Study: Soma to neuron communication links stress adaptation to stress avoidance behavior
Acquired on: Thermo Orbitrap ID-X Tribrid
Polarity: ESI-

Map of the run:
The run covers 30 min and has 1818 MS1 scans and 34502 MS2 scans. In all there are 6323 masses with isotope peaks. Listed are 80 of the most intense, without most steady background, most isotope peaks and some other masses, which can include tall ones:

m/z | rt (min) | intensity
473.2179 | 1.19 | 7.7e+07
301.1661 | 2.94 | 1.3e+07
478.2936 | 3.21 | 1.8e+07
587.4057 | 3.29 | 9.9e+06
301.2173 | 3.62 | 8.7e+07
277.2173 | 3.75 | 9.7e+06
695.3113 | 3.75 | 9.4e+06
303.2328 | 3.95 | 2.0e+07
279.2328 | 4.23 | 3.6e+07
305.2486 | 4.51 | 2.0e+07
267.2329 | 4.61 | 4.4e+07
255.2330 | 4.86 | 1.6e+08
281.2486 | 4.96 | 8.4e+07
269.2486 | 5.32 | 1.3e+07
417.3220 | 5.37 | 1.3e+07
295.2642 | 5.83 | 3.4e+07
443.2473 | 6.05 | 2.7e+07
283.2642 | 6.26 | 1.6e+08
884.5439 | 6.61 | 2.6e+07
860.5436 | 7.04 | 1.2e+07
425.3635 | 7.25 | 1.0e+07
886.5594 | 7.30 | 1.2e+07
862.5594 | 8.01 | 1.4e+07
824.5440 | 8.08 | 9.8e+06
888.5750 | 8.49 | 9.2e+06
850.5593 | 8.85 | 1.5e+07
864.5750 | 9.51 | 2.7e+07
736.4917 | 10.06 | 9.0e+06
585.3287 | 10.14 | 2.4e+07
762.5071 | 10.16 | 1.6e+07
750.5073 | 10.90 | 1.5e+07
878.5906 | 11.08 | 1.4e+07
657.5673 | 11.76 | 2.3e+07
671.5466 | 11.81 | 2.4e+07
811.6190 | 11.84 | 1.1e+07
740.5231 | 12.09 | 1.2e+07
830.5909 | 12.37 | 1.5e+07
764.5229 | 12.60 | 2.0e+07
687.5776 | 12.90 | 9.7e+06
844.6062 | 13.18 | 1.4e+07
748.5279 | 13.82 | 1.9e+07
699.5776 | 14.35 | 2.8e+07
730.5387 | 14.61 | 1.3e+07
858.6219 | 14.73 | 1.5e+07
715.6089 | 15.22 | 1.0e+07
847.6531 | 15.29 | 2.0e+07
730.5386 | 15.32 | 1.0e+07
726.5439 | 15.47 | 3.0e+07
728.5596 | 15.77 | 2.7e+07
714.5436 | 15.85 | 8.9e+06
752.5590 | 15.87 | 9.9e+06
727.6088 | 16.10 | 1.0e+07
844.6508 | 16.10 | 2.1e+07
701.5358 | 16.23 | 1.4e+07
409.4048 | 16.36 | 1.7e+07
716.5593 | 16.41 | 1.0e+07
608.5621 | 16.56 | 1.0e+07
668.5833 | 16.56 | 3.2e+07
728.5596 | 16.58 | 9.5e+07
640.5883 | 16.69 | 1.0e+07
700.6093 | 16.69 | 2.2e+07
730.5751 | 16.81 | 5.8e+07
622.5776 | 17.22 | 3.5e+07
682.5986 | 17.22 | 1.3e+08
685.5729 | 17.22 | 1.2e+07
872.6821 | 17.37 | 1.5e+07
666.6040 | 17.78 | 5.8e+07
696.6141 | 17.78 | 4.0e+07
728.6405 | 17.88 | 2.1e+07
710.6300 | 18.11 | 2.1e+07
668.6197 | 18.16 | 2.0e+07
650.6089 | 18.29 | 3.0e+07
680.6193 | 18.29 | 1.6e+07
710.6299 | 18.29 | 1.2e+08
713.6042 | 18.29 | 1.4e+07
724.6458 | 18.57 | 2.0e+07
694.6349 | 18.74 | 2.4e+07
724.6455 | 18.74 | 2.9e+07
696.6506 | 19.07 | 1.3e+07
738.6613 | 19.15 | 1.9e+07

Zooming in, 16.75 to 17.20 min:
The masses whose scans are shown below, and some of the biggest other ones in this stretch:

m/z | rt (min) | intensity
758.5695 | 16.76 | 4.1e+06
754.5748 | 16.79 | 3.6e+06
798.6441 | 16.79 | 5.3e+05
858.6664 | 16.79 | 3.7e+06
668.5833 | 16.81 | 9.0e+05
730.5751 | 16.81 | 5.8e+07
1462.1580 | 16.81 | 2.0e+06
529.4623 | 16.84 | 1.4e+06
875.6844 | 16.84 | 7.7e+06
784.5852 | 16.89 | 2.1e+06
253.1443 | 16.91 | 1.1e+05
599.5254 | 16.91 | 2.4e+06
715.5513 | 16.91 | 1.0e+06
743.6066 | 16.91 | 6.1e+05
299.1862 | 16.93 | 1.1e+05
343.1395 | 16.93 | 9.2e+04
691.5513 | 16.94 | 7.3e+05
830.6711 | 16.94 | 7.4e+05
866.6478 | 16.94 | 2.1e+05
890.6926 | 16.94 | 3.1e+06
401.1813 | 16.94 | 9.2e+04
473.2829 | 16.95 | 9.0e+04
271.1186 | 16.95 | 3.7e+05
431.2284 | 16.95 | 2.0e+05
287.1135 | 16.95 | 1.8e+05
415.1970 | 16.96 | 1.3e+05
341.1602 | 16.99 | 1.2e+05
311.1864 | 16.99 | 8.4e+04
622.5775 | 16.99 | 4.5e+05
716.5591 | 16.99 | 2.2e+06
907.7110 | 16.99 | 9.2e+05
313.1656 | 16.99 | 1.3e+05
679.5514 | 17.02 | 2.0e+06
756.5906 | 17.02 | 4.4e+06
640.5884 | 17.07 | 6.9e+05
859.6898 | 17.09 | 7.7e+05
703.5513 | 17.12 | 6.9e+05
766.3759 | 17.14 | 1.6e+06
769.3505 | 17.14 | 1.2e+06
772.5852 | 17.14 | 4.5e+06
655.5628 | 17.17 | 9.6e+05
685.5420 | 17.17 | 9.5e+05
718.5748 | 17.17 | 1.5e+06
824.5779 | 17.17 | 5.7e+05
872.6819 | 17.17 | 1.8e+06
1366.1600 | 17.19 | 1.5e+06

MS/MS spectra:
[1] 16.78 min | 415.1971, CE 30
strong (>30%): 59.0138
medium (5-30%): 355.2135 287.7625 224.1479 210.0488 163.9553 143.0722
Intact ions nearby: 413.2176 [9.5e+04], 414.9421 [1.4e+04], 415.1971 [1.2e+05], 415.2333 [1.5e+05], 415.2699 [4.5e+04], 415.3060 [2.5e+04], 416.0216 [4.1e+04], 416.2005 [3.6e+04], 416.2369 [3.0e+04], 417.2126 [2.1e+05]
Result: Composition C20H31O9-; not identified further. A better scan would help confirm this. The spectrum may be mixed.
Fragment ions:
59.0138 = C2H3O2-
143.0722 = C7H11O3-

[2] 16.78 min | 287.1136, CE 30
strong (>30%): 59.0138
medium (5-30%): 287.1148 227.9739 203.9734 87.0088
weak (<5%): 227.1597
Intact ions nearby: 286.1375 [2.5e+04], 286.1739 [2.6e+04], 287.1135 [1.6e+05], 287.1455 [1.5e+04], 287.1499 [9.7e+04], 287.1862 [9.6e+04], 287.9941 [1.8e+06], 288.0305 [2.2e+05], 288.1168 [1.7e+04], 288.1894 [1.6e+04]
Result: Ion formula probably C13H19O7-. The spectrum may be mixed.
Fragment ions:
59.0138 = C2H3O2-
87.0088 = C3H3O3-
287.1148 = C13H19O7- precursor

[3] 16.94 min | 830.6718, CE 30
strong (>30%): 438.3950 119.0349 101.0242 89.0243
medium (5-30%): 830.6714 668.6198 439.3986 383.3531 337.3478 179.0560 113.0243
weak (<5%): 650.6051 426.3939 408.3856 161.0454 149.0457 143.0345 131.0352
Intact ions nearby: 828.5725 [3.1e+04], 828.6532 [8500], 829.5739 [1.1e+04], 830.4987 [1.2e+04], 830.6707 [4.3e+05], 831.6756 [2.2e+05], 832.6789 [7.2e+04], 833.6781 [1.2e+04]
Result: [M-H]- of HexCer 41:0;O4, C47H93NO10.
Fragment ions:
89.0243 = C3H5O3-
101.0242 = C4H5O3-
113.0243 = C5H5O3-
119.0349 = C4H7O4-
143.0345 = C6H7O4-
161.0454 = C6H9O5-
179.0560 = C6H11O6-
337.3478 = C23H45O-
383.3531 = C24H47O3-
438.3950 = C27H52NO3-
668.6198 = C41H82NO5-
830.6714 = C47H92NO10- precursor

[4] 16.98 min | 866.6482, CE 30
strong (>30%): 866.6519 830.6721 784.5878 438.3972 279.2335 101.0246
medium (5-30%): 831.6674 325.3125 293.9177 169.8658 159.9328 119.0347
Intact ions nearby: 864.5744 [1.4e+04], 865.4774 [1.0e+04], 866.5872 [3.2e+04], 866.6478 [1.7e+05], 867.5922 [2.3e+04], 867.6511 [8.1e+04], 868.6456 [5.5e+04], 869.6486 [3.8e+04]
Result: Appears at about the same time as scan 3, and together they fit one molecule, C47H93NO10, as [M-H]- there and [M+Cl]- here. [M+Cl]- of HexCer 41:0;O4, C47H93NO10.
Fragment ions:
101.0246 = C4H5O3-
119.0347 = C4H7O4-
279.2335 = C18H31O2-
784.5878 = C45H83ClNO7-
830.6721 = C47H92NO10- (loss of HCl)
866.6519 = C47H93ClNO10- precursor

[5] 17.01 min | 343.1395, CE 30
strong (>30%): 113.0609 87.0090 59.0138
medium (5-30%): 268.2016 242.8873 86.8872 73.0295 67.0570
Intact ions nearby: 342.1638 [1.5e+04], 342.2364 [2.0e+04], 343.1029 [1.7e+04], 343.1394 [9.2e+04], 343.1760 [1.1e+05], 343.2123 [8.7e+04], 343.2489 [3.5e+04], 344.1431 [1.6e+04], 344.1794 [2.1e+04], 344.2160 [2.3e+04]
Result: Ion formula probably C16H23O8-. The spectrum may be mixed.
Fragment ions:
59.0138 = C2H3O2-
73.0295 = C3H5O2-
87.0090 = C3H3O3-
113.0609 = C6H9O2-

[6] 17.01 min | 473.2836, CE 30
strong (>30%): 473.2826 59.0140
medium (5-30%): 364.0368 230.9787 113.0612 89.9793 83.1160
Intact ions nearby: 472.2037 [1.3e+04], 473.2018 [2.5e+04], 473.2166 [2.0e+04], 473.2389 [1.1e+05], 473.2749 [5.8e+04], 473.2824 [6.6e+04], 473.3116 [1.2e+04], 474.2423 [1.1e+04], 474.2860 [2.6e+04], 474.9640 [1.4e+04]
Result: No annotation. The spectrum may be mixed.

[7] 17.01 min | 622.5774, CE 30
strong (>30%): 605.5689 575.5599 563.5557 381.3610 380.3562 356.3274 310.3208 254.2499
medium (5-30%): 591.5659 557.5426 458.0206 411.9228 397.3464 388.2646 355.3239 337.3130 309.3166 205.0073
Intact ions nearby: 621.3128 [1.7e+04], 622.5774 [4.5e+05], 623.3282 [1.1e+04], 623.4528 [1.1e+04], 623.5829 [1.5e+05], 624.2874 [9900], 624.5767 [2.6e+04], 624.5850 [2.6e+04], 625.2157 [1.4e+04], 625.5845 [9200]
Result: Ion formula probably C39H76NO4-.

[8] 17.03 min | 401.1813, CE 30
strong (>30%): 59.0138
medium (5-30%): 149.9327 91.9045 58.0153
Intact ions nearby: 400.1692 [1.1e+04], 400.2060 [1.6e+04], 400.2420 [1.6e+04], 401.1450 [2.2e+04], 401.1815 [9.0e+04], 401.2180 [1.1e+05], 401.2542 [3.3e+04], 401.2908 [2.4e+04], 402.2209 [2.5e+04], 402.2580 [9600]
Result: Ion formula probably C19H29O9-. The spectrum may be mixed.
Fragment ions:
59.0138 = C2H3O2-

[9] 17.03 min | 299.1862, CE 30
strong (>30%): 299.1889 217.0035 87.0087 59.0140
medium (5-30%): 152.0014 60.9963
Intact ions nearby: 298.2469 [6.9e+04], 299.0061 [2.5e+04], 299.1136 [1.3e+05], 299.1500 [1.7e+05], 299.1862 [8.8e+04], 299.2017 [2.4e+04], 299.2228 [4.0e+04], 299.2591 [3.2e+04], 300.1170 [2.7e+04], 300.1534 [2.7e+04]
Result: Unknown. The spectrum may be mixed.

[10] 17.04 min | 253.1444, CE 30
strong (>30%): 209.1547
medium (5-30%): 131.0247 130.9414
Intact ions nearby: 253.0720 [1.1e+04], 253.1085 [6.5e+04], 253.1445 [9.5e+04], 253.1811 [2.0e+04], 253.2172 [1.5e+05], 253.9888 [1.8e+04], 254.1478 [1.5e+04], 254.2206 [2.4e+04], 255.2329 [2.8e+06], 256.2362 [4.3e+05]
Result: Ion C14H21O4-, likely [M-H]- of C14H22O4; structure open. The spectrum may be mixed.
Chance of each structure for C14H22O4 [M-H]-:
C=C1C(=O)OC(CCCCCCCC)C1C(=O)O, p=26%
something else, p=74%
Fragment ions:
209.1547 = C13H21O2- (loss of CO2)

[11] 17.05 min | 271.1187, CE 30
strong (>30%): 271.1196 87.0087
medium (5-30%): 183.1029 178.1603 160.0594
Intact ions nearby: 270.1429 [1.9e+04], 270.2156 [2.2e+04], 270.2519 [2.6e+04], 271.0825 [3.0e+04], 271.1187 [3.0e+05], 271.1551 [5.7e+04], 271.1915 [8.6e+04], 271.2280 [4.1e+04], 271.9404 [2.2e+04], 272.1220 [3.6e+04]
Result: Ion formula probably C13H19O6-.
Fragment ions:
87.0087 = C3H3O3-
183.1029 = C10H15O3- (loss of C3H4O3)
271.1196 = C13H19O6- precursor

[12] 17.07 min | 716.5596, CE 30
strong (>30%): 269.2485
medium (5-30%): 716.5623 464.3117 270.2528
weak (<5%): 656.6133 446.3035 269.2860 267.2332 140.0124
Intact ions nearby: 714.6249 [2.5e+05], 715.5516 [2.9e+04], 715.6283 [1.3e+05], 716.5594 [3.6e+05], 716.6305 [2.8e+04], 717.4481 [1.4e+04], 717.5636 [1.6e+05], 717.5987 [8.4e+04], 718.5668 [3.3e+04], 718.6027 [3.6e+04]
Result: Ion C40H79NO7P-, likely [M-H]- of C40H80NO7P; structure open.
Fragment ions:
267.2332 = C17H31O2-
269.2485 = C17H33O2-
716.5623 = C40H79NO7P- precursor

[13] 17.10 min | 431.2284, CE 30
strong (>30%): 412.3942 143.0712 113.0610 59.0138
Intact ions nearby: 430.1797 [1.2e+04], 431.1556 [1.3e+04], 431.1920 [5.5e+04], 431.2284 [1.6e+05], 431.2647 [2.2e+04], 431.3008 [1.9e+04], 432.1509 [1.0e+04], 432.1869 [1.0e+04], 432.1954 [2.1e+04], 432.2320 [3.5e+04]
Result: Composition C21H35O9-; not identified further. A better scan would help confirm this.
Fragment ions:
59.0138 = C2H3O2-
113.0610 = C6H9O2-
143.0712 = C7H11O3-

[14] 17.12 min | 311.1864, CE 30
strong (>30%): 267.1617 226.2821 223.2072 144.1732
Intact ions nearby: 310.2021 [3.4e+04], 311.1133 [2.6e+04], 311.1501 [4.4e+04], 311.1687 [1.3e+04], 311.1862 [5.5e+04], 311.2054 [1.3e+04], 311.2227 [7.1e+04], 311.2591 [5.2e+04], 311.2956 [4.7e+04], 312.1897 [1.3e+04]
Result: Ion formula probably C17H27O5-. The spectrum may be mixed.

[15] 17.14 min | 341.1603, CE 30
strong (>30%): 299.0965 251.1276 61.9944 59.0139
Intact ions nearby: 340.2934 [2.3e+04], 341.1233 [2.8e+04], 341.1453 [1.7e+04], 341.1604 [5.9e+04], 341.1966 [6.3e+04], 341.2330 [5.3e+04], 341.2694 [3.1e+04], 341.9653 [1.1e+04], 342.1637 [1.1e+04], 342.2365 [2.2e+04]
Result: Composition C17H25O7-; not identified further. The spectrum may be mixed.

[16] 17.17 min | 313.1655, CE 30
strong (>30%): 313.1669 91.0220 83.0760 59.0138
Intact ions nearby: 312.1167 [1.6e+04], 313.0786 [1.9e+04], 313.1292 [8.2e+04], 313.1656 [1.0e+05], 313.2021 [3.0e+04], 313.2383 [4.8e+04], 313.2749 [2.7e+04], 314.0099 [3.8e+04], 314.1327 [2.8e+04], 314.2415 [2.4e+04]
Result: Ion formula probably C16H25O6-. A better scan would help confirm this. The spectrum may be mixed.
Fragment ions:
59.0138 = C2H3O2-
313.1669 = C16H25O6- precursor

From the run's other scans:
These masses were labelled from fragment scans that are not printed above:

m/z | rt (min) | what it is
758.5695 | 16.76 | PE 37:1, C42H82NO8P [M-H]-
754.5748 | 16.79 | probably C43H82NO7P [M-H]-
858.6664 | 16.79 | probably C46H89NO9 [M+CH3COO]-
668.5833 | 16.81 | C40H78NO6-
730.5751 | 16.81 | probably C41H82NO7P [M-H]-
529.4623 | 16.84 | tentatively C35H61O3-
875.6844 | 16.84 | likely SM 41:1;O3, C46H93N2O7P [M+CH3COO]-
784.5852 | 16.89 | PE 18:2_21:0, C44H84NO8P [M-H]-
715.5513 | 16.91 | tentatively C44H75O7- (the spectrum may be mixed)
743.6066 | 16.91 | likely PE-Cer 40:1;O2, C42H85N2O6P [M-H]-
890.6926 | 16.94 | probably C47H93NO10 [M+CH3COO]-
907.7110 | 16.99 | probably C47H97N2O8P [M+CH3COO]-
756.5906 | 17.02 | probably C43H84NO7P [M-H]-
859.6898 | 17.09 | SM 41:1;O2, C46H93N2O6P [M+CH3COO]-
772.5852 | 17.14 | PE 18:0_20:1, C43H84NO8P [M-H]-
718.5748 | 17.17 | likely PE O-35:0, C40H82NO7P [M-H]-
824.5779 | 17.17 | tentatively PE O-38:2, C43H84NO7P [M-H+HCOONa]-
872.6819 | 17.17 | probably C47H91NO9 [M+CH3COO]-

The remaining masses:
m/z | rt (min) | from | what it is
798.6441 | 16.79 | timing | probably [M-H]- of the molecule that gives 858.6664 (C46H89NO9)
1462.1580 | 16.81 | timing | probably [2M-H]- of the molecule that gives 730.5751 (C41H82NO7P)
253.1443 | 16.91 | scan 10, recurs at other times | probably C14H22O4 [M-H]- (the spectrum may be mixed) (perhaps background, or a peak's tail)
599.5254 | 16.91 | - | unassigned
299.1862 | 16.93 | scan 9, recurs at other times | unassigned (perhaps background, or a peak's tail)
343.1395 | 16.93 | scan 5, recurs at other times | tentatively C16H23O8- (the spectrum may be mixed) (perhaps background, or a peak's tail)
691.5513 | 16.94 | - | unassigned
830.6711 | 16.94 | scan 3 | HexCer 41:0;O4, C47H93NO10 [M-H]-
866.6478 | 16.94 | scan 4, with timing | probably [M+Cl]- of the molecule that gives 830.6711 (HexCer 41:0;O4)
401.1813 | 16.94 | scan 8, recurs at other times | tentatively C19H29O9- (the spectrum may be mixed) (perhaps background, or a peak's tail)
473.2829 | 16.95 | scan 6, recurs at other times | unassigned (perhaps background, or a peak's tail)
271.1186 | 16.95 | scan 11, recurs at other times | tentatively C13H19O6- (perhaps background, or a peak's tail)
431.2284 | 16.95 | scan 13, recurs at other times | probably C21H35O9- (perhaps background, or a peak's tail)
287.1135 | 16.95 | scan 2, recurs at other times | tentatively C13H19O7- (the spectrum may be mixed) (perhaps background, or a peak's tail)
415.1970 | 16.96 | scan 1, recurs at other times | probably C20H31O9- (the spectrum may be mixed) (perhaps background, or a peak's tail)
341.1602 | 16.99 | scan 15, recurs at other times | probably C17H25O7- (the spectrum may be mixed) (perhaps background, or a peak's tail)
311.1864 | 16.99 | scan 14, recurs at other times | tentatively C17H27O5- (the spectrum may be mixed) (perhaps background, or a peak's tail)
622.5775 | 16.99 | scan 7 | tentatively C39H76NO4-
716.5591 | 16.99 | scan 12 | probably C40H80NO7P [M-H]-
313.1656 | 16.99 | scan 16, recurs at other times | tentatively C16H25O6- (the spectrum may be mixed) (perhaps background, or a peak's tail)
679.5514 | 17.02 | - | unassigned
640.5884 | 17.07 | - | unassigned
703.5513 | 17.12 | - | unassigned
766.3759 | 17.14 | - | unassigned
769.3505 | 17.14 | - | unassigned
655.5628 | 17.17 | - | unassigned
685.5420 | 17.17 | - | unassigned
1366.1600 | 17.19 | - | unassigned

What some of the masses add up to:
- At 16.79 min, 2 masses probably come from one molecule, C46H89NO9: 858.6664 [M+CH3COO]- and 798.6441 [M-H]-.
- At 16.81 min, 2 masses probably come from one molecule, C41H82NO7P: 730.5751 [M-H]- and 1462.1580 [2M-H]-.
- At 16.94 min, 2 masses probably come from one molecule, HexCer 41:0;O4 (C47H93NO10): 830.6711 [M-H]- and 866.6478 [M+Cl]-.